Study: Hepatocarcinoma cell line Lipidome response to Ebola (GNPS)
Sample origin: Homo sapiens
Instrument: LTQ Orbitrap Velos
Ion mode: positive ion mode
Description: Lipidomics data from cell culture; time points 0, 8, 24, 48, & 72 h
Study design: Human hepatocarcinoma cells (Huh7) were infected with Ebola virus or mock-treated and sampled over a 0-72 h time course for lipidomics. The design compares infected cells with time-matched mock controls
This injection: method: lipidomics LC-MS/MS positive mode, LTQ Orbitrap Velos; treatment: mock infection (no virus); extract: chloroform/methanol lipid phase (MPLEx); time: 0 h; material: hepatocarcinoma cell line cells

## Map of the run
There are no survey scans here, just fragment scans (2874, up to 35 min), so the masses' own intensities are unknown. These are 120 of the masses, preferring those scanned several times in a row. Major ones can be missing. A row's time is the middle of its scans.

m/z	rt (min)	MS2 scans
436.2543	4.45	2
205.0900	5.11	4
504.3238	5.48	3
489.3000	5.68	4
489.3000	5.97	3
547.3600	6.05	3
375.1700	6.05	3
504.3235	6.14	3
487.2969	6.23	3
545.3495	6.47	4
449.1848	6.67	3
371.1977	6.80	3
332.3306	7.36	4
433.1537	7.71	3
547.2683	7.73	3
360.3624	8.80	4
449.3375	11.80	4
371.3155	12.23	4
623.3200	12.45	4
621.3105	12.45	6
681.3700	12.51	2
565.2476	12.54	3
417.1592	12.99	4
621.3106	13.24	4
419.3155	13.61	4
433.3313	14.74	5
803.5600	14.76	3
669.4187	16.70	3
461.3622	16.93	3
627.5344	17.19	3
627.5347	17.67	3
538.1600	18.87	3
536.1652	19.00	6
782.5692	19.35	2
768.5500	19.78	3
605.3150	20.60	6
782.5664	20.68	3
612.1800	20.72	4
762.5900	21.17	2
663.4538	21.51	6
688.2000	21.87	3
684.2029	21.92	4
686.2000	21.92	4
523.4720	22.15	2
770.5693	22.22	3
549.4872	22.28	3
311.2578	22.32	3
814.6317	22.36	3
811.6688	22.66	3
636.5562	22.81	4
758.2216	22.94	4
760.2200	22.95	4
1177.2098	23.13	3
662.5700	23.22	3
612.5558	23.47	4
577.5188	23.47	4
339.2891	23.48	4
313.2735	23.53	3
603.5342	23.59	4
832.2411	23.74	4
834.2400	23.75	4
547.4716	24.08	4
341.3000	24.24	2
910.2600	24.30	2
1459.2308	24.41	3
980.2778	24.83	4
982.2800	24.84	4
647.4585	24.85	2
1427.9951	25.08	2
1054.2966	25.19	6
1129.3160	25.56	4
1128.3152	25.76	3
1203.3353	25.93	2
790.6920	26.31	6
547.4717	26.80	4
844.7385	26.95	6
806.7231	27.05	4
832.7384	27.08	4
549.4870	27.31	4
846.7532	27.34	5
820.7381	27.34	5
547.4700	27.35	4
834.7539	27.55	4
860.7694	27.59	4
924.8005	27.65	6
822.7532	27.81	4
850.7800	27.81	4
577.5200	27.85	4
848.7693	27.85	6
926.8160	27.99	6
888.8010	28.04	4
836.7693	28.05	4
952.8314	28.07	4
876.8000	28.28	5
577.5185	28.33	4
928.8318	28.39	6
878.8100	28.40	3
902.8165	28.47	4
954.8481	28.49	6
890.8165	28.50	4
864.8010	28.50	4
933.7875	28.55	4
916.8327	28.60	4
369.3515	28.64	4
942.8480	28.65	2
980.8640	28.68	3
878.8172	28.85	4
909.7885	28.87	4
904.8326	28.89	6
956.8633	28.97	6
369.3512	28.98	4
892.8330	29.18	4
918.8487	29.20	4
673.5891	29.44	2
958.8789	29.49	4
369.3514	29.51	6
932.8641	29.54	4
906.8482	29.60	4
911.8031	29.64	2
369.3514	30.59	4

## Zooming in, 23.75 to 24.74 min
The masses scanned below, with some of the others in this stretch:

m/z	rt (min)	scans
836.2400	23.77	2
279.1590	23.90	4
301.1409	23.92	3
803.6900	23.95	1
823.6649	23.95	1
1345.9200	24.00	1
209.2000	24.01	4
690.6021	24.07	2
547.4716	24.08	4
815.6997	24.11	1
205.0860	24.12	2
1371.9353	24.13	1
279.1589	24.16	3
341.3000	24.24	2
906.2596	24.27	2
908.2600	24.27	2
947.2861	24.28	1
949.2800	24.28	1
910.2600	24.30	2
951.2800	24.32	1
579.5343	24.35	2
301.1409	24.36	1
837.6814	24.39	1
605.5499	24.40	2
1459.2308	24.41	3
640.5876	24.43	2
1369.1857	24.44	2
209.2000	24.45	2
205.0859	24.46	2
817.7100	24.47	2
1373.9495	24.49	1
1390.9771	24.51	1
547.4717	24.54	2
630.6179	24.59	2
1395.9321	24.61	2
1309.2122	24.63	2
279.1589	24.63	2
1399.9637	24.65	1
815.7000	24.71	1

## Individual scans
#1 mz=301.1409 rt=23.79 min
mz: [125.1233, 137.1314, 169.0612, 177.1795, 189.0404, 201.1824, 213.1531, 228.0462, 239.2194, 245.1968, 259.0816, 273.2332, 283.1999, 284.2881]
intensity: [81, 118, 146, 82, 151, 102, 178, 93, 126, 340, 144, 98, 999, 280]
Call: Composition C16H22NaO4+; not identified further. Another ion of the same compound would help confirm this. Much of the strong signal is not assigned to this ion.

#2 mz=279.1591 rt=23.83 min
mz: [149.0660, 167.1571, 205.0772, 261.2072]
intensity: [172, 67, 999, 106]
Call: Composition C16H23O4+; not identified further. A better scan would help confirm this. Much of the strong signal is not assigned to this ion.

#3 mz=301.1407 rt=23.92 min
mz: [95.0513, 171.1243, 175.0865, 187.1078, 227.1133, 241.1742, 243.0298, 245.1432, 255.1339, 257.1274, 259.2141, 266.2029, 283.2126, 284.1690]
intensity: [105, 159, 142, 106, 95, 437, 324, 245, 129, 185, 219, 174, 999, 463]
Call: Tentative composition C16H22NaO4+. A better scan would help confirm this. Much of the strong signal is not assigned to this ion.

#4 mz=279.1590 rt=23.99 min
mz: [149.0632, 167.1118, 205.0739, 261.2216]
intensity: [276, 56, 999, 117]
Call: Composition C16H23O4+; not identified further. A better scan would help confirm this. Much of the strong signal is not assigned to this ion.

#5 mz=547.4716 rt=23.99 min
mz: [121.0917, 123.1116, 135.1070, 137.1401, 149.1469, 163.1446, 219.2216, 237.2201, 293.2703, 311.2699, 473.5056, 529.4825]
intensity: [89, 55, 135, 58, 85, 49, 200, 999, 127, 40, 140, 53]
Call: Tentative composition C35H63O4+.

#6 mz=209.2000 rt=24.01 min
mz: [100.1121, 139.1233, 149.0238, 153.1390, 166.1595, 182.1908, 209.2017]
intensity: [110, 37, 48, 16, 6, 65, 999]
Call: C13H25N2+; most likely C13H24N2 as [M+H]+. No structure assigned.

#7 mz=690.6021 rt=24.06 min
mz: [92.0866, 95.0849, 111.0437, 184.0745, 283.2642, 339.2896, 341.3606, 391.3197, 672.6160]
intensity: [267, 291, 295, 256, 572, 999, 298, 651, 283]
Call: C43H80NO5+; most likely C43H76O5 as [M+NH4]+. No structure assigned.

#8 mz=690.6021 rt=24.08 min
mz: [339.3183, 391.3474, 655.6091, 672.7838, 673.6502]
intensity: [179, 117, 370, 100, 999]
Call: Tentative composition C43H80NO5+. Much of the strong signal is not assigned to this ion.

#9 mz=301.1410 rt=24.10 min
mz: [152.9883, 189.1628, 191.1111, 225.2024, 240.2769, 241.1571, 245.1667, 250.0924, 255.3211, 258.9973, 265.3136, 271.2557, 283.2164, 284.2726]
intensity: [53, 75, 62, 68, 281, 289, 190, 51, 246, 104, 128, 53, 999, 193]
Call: Tentative composition C16H22NaO4+. Much of the strong signal is not assigned to this ion.

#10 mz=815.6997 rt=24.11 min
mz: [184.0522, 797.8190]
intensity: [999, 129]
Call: Probably SM 42:1;O2, C47H95N2O6P, as [M+H]+.

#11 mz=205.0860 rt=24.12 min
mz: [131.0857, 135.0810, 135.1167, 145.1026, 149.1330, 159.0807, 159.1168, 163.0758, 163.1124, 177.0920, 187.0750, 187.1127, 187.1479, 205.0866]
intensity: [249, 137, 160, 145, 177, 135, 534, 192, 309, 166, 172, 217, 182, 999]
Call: Losses from the precursor: H2O to 187.0750, CO to 177.0920, C2H2O to 163.0758, C2H2O3 to 131.0857. Composition C12H13O3+; not identified further. A better scan would help confirm this.

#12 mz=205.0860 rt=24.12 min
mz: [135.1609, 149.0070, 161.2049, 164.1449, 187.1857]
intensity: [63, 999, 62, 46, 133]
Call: Tentative composition C12H13O3+. A better scan would help confirm this. Much of the strong signal is not assigned to this ion.

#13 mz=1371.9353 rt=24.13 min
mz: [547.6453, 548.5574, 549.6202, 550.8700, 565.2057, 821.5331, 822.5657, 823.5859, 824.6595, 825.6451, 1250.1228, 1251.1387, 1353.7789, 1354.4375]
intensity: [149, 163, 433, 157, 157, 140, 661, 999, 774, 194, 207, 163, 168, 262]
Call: Tentative composition C75H137O17P2+. Another ion of the same compound would help confirm this. Much of the strong signal is not assigned to this ion.

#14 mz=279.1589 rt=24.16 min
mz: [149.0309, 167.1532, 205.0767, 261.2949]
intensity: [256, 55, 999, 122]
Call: Composition C16H23O4+; not identified further. A better scan would help confirm this. Much of the strong signal is not assigned to this ion.

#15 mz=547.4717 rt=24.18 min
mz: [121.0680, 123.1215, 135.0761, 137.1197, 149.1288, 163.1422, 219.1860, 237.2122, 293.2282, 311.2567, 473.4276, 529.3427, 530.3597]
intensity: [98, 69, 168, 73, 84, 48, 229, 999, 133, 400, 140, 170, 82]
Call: Tentative composition C35H63O4+. A better scan would help confirm this. Much of the strong signal is not assigned to this ion.

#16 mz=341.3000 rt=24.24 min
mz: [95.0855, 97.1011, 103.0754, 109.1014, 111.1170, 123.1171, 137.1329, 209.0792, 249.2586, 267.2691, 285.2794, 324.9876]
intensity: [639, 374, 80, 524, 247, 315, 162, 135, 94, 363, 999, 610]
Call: Fragments with one fitting formula: 123.1171 C9H15+, 111.1170 C8H15+, 109.1014 C8H13+, 97.1011 C7H13+, 95.0855 C7H11+.

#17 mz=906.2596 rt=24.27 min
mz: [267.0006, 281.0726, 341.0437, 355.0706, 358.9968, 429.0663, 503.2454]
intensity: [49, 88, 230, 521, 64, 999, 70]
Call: Reads as siloxane background ion. A better scan would help confirm this.

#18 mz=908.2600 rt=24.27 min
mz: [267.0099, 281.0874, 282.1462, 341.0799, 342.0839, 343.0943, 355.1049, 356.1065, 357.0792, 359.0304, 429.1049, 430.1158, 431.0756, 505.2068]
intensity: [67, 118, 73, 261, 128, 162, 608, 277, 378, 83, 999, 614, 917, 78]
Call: Reads as siloxane background ion. A better scan would help confirm this.

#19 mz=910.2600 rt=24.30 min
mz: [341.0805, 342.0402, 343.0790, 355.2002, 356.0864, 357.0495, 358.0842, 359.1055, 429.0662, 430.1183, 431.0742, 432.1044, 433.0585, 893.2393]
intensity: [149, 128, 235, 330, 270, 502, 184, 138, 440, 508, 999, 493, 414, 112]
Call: Tentative composition C40H48NO23+.

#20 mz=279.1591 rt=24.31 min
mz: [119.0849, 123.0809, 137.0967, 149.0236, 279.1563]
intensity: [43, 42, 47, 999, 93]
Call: [M+H]+ of C16H22O4; a weak lead is Dibutyl phthalate, CCCCOC(=O)c1ccccc1C(=O)OCCCC or something close to it. Likely class: Benzene and substituted derivatives.

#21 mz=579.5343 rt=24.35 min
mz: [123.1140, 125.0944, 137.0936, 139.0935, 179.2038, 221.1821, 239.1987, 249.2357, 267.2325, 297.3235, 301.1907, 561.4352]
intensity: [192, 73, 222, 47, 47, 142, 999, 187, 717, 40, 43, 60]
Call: Tentative composition C37H71O4+.

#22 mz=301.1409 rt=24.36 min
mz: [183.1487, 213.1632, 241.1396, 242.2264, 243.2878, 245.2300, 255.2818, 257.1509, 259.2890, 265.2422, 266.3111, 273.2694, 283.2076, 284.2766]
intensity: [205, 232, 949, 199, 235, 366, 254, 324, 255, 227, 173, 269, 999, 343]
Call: Losses from the precursor: CO2 to 257.1509. Composition C16H22NaO4+; not identified further. Another ion of the same compound would help confirm this. Much of the strong signal is not assigned to this ion.

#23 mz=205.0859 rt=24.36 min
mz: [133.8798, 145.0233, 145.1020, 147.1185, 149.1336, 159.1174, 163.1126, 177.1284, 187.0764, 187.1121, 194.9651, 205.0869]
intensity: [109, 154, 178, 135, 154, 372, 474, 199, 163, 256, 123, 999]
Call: Losses from the precursor: H2O to 187.0764. Composition C12H13O3+; not identified further. A better scan would help confirm this.

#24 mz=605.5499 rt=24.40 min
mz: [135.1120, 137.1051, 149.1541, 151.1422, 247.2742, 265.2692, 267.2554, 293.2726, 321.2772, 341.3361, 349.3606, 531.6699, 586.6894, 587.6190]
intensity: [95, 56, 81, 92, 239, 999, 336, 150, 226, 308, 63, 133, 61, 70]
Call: Tentative composition C39H73O4+.

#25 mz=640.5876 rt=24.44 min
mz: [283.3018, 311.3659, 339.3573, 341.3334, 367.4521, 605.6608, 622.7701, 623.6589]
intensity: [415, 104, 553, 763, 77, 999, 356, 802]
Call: Tentative composition C39H78NO5+. Much of the strong signal is not assigned to this ion.

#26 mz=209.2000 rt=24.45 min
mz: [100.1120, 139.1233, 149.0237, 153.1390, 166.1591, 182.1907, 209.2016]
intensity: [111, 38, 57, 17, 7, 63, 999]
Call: Losses from the precursor: HCN to 182.1907. C13H25N2+; most likely C13H24N2 as [M+H]+. No structure assigned.

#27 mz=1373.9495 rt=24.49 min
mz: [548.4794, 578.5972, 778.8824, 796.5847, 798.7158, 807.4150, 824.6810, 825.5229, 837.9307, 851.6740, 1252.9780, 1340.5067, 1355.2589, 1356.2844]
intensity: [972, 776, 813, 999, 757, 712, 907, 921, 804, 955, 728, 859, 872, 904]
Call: Tentative composition C75H139O17P2+. Another ion of the same compound would help confirm this. Much of the strong signal is not assigned to this ion.

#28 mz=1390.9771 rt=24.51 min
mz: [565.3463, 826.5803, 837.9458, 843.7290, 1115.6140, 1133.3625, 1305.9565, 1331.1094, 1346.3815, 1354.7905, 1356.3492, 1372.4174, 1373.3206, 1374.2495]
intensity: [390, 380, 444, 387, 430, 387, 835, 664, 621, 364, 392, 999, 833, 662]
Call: Tentative composition C75H142NO17P2+. Another ion of the same compound would help confirm this.

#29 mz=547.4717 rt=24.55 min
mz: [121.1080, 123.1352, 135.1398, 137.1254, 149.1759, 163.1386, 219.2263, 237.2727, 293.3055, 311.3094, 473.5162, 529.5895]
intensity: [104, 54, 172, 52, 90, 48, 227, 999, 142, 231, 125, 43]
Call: Composition C35H63O4+; not identified further. A better scan would help confirm this. Much of the strong signal is not assigned to this ion.

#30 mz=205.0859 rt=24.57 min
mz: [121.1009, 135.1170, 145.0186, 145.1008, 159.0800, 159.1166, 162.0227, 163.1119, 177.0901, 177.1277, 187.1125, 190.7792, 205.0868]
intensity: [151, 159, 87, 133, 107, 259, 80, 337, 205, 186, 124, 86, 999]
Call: Losses from the precursor: CH2O2 to 159.0800. Tentative composition C12H13O3+. A better scan would help confirm this.

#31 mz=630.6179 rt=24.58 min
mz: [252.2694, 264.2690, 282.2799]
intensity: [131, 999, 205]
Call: Tentatively the lipid Cer 42:2;O2 (C42H81NO3, [M+H-H2O]+).

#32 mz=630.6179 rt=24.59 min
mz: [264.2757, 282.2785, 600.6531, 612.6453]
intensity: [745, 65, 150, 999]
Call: Composition C42H80NO2+; not identified further. A better scan would help confirm this. Much of the strong signal is not assigned to this ion.

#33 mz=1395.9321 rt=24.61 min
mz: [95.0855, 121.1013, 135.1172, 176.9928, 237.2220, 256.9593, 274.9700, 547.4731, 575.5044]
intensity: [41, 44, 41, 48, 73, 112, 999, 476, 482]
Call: C75H138NaO17P2+; most likely C75H138O17P2 as [M+Na]+. No structure assigned.

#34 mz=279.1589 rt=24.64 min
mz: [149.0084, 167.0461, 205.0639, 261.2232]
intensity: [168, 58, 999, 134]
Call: Composition C16H23O4+; not identified further. A better scan would help confirm this. Much of the strong signal is not assigned to this ion.

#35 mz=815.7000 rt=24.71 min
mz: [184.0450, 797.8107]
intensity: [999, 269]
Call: Tentative composition C47H96N2O6P+.

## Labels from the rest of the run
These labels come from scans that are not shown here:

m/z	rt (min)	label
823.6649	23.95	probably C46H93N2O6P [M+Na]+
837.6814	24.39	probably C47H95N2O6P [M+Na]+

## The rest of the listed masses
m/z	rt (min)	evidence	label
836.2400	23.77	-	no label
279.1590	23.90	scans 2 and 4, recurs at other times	probably C16H23O4+ (the spectrum may be mixed) (perhaps background, or a peak's tail)
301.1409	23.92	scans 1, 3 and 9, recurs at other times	probably C16H22NaO4+ (the spectrum may be mixed) (perhaps background, or a peak's tail)
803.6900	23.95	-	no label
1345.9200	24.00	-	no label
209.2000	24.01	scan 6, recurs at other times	probably C13H24N2 [M+H]+ (perhaps background, or a peak's tail)
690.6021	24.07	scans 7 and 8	probably C43H76O5 [M+NH4]+
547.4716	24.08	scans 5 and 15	tentatively C35H63O4+
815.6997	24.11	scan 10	likely SM 42:1;O2, C47H95N2O6P [M+H]+
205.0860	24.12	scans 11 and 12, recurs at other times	probably C12H13O3+ (perhaps background, or a peak's tail)
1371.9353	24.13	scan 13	tentatively C75H137O17P2+ (the spectrum may be mixed)
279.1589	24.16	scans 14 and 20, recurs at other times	tentatively Dibutyl phthalate or an isomer, C16H22O4 [M+H]+, usually a lab contaminant (perhaps background, or a peak's tail)
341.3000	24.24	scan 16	no label
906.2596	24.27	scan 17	probably a siloxane background ion
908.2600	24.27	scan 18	probably a siloxane background ion
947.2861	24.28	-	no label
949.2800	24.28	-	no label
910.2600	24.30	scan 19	tentatively C40H48NO23+
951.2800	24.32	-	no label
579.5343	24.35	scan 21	tentatively C37H71O4+
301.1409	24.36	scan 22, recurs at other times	probably C16H22NaO4+ (the spectrum may be mixed) (perhaps background, or a peak's tail)
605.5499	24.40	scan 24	tentatively C39H73O4+
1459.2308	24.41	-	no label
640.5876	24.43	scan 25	tentatively C39H78NO5+ (the spectrum may be mixed)
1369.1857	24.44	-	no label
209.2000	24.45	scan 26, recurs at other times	probably C13H24N2 [M+H]+ (perhaps background, or a peak's tail)
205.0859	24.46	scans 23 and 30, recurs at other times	probably C12H13O3+ (perhaps background, or a peak's tail)
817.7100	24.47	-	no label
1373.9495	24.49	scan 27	tentatively C75H139O17P2+ (the spectrum may be mixed)
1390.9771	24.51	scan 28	tentatively C75H142NO17P2+
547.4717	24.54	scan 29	probably C35H63O4+ (the spectrum may be mixed)
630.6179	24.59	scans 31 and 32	tentatively Cer 42:2;O2, C42H81NO3 [M+H-H2O]+
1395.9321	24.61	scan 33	probably C75H138O17P2 [M+Na]+
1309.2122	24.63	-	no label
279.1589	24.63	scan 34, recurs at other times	probably C16H23O4+ (the spectrum may be mixed) (perhaps background, or a peak's tail)
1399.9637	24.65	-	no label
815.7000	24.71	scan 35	tentatively C47H96N2O6P+